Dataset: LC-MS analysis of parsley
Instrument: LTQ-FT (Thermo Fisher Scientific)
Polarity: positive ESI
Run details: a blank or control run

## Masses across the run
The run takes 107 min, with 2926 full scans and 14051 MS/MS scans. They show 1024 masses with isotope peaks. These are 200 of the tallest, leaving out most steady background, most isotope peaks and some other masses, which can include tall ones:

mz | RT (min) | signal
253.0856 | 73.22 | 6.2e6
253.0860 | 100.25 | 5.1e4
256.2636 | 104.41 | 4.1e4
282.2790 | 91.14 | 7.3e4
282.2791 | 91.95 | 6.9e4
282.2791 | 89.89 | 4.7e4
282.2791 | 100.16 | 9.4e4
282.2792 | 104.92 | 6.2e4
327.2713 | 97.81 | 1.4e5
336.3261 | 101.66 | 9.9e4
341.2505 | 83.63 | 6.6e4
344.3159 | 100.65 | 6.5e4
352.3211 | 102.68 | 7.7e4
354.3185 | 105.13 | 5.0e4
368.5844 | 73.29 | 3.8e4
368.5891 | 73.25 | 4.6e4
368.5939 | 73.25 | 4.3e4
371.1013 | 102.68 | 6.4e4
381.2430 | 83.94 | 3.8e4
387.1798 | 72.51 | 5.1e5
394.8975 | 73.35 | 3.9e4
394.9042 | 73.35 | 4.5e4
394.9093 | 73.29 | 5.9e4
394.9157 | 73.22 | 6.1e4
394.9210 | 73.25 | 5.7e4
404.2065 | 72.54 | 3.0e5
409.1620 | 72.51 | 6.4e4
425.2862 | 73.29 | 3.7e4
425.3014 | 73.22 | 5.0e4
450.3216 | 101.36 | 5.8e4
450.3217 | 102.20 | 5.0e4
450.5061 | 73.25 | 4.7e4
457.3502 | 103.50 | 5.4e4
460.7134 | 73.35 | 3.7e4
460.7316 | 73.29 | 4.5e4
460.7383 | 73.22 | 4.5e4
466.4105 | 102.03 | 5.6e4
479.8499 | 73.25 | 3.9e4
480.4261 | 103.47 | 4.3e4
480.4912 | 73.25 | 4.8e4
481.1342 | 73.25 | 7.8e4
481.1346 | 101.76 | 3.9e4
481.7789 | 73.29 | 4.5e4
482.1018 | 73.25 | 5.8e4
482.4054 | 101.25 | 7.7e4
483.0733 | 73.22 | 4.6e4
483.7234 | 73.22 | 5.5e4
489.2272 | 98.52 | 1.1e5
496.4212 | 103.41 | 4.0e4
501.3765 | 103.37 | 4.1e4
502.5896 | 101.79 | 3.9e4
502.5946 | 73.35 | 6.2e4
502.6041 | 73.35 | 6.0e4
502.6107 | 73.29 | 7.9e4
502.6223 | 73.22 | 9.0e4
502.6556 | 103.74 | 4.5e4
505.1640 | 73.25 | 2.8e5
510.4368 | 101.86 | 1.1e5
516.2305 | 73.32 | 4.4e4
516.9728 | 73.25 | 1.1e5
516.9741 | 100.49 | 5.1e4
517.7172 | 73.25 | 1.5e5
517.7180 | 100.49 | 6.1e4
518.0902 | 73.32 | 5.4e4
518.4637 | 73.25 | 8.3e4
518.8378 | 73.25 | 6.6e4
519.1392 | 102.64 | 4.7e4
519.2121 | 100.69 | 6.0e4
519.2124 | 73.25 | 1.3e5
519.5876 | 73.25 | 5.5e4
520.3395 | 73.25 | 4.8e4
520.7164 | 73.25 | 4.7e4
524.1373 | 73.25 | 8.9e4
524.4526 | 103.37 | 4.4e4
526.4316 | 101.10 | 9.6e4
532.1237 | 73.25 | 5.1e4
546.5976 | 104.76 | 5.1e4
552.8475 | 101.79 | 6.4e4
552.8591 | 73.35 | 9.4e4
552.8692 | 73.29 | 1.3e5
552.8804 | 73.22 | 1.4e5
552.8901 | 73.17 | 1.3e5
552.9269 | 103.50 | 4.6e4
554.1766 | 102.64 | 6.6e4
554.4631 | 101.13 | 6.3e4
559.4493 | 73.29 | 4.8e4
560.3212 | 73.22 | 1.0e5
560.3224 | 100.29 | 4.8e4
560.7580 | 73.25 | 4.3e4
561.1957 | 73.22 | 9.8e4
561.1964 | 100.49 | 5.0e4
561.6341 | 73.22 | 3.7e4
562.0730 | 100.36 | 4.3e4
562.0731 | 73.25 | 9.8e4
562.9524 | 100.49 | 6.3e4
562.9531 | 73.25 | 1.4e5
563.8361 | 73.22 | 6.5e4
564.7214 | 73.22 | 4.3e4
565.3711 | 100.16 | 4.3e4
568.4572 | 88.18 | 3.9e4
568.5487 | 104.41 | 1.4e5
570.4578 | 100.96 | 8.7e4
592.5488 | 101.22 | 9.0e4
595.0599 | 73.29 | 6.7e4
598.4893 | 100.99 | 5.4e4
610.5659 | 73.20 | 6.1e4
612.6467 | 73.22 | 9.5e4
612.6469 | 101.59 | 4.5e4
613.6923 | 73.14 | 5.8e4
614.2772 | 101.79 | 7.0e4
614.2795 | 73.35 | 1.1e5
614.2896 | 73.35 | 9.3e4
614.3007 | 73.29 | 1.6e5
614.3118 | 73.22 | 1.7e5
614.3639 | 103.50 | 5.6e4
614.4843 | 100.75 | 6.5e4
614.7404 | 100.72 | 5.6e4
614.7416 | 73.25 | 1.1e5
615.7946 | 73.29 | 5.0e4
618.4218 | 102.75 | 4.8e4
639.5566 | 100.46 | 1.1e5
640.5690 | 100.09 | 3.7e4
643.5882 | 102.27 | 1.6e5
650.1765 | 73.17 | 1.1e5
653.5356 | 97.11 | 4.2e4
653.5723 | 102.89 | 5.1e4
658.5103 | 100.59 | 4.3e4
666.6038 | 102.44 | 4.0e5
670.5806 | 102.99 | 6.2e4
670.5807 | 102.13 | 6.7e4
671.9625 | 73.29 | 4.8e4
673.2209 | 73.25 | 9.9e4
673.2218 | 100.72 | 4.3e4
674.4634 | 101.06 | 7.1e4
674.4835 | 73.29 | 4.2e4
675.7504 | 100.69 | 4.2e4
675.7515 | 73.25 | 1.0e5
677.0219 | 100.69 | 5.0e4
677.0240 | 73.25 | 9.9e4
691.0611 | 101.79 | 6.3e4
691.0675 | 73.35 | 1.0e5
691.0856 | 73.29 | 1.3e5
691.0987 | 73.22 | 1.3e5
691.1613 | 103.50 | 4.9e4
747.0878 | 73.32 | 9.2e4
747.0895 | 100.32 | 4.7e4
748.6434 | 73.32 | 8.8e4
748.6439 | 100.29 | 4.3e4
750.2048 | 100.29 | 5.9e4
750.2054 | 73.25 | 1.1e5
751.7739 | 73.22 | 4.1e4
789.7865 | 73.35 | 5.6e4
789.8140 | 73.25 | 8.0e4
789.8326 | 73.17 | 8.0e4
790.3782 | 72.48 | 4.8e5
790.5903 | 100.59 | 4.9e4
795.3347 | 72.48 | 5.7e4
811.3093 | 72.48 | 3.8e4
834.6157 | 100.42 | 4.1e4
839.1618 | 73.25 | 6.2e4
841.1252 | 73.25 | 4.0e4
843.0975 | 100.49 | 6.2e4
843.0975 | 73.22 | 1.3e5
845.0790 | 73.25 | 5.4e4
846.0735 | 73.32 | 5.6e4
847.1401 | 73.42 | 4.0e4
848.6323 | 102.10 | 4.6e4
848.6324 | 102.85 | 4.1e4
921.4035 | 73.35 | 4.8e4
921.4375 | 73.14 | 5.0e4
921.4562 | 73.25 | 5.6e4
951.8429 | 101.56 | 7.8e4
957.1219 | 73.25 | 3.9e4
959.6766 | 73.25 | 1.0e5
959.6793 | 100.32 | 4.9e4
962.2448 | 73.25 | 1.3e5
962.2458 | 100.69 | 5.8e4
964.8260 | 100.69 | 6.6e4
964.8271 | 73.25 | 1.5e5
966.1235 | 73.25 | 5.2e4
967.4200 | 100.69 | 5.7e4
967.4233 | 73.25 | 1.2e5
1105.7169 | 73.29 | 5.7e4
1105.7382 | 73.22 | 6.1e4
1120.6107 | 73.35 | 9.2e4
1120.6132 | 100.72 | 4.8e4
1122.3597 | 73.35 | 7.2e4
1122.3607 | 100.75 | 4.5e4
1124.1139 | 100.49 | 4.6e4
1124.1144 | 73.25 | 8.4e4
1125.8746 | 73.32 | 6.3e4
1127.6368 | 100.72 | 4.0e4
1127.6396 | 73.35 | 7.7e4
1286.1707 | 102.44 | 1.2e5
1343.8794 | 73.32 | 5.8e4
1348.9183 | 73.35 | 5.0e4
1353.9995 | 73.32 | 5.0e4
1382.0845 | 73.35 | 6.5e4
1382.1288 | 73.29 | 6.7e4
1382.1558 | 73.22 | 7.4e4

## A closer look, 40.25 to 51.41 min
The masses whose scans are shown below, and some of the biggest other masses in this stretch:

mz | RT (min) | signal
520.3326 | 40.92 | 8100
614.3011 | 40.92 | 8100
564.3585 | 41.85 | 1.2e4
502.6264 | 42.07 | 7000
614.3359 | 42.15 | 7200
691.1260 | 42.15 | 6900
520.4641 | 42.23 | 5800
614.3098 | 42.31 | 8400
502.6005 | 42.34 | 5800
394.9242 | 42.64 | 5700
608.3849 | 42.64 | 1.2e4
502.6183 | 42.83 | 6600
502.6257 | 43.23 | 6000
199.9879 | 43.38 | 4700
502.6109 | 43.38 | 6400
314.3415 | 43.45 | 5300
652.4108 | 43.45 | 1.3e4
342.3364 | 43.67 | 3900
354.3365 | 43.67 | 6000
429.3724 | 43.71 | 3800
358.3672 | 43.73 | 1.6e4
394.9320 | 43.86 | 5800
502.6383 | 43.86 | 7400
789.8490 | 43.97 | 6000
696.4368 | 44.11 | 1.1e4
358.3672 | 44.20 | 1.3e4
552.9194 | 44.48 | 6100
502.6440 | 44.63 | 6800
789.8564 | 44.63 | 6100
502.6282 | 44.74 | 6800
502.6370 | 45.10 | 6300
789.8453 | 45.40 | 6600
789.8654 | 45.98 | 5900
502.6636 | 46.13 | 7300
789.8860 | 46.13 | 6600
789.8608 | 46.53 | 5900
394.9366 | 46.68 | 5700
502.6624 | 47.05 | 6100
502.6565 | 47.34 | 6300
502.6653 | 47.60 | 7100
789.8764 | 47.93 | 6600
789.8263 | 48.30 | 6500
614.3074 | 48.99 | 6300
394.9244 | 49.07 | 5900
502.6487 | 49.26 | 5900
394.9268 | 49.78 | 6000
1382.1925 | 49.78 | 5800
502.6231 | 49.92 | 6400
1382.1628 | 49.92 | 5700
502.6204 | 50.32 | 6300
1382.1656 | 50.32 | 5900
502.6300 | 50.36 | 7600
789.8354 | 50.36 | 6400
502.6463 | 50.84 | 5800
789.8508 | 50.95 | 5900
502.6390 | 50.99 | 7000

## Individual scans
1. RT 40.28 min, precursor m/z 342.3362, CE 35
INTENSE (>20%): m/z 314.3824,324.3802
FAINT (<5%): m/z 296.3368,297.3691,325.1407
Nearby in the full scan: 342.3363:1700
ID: Tentative composition C21H44NO2+. Some main peaks are unassigned, so the spectrum may be mixed.

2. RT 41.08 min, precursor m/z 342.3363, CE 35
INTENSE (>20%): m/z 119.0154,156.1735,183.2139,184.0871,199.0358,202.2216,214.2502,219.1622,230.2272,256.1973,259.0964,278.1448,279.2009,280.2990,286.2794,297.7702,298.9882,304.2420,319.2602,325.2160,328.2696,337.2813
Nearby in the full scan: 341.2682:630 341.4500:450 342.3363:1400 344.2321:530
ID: Tentative composition C21H44NO2+. Some main peaks are unassigned, so the spectrum may be mixed.

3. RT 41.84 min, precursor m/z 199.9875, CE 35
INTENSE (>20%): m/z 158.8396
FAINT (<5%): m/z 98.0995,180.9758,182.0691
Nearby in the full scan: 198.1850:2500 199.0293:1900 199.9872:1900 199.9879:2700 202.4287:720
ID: Reads as inorganic or metal-containing ion. Confidence 0.65.

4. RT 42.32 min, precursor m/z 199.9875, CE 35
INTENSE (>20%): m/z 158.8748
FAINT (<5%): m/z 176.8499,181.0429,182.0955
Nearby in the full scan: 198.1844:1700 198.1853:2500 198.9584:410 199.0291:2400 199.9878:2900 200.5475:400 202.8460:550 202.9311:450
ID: Reads as inorganic or metal-containing ion. Confidence 0.65.

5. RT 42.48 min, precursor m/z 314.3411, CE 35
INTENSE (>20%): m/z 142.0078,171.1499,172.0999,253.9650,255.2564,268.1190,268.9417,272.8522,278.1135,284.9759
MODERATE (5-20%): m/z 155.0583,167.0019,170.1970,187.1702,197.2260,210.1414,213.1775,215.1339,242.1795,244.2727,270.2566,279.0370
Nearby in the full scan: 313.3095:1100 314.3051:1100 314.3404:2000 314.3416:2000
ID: Tentative composition C20H44NO+. A better scan would help confirm this. Some main peaks are unassigned, so the spectrum may be mixed. The spectrum may be mixed.

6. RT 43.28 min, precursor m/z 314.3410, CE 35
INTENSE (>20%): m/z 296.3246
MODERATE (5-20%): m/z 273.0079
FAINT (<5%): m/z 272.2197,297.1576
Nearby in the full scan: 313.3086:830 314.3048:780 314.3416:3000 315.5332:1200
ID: Tentative composition C20H44NO+. Some main peaks are unassigned, so the spectrum may be mixed.

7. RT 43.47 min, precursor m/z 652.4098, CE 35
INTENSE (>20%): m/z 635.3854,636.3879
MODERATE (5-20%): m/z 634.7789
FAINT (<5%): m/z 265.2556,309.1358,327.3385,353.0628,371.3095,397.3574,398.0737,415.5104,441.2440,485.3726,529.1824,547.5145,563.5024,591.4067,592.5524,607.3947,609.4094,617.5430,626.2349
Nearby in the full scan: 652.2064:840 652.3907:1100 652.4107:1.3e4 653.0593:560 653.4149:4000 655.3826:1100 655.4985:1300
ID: Precursor ion composition C34H51FN9O3+; no structure assigned.
Assigned peaks: 635.3854 C34H48FN8O3+

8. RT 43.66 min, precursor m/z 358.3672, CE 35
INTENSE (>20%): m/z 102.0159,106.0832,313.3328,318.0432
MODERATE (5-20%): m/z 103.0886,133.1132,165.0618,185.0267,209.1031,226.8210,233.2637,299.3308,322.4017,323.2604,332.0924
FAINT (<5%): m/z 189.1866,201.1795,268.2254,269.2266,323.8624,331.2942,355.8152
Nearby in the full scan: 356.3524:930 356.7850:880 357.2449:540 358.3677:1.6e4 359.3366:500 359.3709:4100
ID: Tentative composition C22H48NO2+. Some main peaks are unassigned, so the spectrum may be mixed.

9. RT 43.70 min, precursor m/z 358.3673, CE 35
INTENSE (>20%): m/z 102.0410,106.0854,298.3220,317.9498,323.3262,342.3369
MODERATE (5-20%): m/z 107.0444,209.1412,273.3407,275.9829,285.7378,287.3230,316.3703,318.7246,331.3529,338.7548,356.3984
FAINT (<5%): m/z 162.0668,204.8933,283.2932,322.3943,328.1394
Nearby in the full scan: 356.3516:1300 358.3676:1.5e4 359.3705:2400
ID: Tentative composition C22H48NO2+. Confidence 0.66.
Assigned peaks: 342.3369 C21H44NO2+ | 106.0854 C4H12NO2+

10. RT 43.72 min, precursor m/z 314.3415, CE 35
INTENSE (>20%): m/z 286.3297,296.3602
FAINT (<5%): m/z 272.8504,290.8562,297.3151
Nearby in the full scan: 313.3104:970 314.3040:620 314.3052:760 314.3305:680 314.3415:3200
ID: Tentative composition C20H44NO+. Some main peaks are unassigned, so the spectrum may be mixed.

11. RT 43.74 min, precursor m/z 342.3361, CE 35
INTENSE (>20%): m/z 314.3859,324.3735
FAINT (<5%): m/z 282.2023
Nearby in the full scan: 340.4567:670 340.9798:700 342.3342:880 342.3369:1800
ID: Tentative composition C21H44NO2+. Some main peaks are unassigned, so the spectrum may be mixed.

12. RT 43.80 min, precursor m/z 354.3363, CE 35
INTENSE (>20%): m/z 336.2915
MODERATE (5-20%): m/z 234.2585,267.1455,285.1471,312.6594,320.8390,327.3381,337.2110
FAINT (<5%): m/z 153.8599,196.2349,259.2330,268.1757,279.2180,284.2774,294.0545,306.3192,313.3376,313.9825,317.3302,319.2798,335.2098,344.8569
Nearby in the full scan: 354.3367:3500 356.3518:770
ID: Tentative composition C22H44NO2+. A better scan would help confirm this. Some main peaks are unassigned, so the spectrum may be mixed.

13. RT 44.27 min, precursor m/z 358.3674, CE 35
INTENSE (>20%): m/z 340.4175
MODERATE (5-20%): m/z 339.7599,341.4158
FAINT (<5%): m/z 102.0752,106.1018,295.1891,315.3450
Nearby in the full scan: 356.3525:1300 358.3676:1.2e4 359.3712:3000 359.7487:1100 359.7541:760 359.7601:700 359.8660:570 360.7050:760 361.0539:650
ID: Tentative composition C22H48NO2+. Some main peaks are unassigned, so the spectrum may be mixed.

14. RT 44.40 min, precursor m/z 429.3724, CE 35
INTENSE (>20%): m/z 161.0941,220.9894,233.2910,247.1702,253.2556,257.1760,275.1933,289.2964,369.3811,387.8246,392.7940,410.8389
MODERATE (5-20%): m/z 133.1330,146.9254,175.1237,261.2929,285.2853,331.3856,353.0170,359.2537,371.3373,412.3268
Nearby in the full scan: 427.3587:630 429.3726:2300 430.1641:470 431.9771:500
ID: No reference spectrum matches. No confident formula. Low-mass fragments fit 133.1330 C6H17N2O+.

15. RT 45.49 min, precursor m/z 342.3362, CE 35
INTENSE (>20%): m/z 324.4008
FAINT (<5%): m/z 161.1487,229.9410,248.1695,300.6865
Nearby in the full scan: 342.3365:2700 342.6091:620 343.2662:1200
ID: Tentative composition C21H44NO2+. Some main peaks are unassigned, so the spectrum may be mixed.

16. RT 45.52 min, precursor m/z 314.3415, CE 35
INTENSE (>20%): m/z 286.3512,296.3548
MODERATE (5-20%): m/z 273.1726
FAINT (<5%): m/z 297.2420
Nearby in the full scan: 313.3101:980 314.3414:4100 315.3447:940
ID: Tentative composition C20H44NO+. Some main peaks are unassigned, so the spectrum may be mixed.

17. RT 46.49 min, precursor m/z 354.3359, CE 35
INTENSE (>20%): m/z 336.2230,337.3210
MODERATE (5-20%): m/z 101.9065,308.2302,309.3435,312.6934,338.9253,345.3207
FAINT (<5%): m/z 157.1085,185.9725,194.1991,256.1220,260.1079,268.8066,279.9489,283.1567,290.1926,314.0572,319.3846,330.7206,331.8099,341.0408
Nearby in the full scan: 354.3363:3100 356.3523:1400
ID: Tentative composition C22H44NO2+. A better scan would help confirm this. Some main peaks are unassigned, so the spectrum may be mixed.

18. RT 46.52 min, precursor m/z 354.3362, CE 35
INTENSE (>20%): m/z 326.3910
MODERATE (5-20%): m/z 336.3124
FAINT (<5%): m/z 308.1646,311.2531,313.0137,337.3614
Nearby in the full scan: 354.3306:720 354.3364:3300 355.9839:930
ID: Tentative composition C22H44NO2+. A better scan would help confirm this. Some main peaks are unassigned, so the spectrum may be mixed.

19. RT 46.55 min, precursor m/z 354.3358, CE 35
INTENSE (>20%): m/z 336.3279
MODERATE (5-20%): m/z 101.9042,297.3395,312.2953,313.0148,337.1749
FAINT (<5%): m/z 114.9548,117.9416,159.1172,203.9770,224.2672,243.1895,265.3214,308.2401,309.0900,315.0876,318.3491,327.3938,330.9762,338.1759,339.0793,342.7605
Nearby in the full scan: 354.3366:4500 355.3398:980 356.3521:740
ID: Tentative composition C22H44NO2+.

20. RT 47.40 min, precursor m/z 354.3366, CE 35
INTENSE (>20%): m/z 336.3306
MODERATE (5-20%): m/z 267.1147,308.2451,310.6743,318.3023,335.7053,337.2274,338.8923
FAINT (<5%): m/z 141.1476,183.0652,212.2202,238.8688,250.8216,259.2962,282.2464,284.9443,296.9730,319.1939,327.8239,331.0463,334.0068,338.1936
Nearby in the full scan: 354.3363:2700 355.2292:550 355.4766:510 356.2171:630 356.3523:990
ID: Tentative composition C22H44NO2+.

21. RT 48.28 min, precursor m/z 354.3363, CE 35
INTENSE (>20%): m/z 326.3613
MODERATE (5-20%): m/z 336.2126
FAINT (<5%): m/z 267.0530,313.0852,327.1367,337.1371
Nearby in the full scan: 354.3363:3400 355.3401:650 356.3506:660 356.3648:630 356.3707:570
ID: Tentative composition C22H44NO2+. Some main peaks are unassigned, so the spectrum may be mixed.

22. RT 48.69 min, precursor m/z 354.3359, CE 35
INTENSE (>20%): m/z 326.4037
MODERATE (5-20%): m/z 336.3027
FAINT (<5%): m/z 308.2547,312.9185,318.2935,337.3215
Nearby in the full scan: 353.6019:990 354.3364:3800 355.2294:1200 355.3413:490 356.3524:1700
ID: Tentative composition C22H44NO2+. Some main peaks are unassigned, so the spectrum may be mixed.

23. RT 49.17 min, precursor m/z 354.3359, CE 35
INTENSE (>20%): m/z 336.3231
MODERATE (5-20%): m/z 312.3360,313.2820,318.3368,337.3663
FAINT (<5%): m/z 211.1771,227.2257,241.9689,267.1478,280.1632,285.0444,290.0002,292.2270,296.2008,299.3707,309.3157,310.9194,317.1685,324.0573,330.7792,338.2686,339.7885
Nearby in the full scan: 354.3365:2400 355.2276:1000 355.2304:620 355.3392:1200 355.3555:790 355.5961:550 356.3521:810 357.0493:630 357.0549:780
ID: Tentative composition C22H44NO2+.

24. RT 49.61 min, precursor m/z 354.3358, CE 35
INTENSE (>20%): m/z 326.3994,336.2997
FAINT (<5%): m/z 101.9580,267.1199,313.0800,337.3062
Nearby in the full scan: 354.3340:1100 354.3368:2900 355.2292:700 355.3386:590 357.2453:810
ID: Tentative composition C22H44NO2+. Some main peaks are unassigned, so the spectrum may be mixed.

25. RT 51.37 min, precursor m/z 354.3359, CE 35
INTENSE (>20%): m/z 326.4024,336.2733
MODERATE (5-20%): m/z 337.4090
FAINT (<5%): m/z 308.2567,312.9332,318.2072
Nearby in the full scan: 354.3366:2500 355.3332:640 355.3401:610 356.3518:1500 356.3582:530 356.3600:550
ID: Tentative composition C22H44NO2+. Some main peaks are unassigned, so the spectrum may be mixed.

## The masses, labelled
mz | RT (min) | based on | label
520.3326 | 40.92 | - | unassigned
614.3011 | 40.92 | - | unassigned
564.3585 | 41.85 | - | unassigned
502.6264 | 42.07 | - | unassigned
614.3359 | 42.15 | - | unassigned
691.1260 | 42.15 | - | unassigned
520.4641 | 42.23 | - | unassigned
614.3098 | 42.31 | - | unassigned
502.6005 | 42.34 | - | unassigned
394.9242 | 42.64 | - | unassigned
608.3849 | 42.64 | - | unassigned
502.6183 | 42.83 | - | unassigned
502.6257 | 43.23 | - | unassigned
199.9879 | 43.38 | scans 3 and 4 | probably an inorganic or metal-containing ion
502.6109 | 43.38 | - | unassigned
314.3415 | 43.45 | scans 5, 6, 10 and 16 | tentatively C20H44NO+ (the spectrum may be mixed)
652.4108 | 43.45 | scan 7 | C34H51FN9O3+
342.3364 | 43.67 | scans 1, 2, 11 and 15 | tentatively C21H44NO2+ (the spectrum may be mixed)
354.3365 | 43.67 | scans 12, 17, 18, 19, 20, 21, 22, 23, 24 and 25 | tentatively C22H44NO2+ (the spectrum may be mixed)
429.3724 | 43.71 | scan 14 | unassigned
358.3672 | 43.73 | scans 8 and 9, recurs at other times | tentatively C22H48NO2+ (the spectrum may be mixed) (perhaps background, or a peak's tail)
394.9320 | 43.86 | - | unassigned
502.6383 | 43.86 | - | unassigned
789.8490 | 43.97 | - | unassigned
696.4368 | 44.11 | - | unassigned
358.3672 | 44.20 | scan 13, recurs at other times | tentatively C22H48NO2+ (the spectrum may be mixed) (perhaps background, or a peak's tail)
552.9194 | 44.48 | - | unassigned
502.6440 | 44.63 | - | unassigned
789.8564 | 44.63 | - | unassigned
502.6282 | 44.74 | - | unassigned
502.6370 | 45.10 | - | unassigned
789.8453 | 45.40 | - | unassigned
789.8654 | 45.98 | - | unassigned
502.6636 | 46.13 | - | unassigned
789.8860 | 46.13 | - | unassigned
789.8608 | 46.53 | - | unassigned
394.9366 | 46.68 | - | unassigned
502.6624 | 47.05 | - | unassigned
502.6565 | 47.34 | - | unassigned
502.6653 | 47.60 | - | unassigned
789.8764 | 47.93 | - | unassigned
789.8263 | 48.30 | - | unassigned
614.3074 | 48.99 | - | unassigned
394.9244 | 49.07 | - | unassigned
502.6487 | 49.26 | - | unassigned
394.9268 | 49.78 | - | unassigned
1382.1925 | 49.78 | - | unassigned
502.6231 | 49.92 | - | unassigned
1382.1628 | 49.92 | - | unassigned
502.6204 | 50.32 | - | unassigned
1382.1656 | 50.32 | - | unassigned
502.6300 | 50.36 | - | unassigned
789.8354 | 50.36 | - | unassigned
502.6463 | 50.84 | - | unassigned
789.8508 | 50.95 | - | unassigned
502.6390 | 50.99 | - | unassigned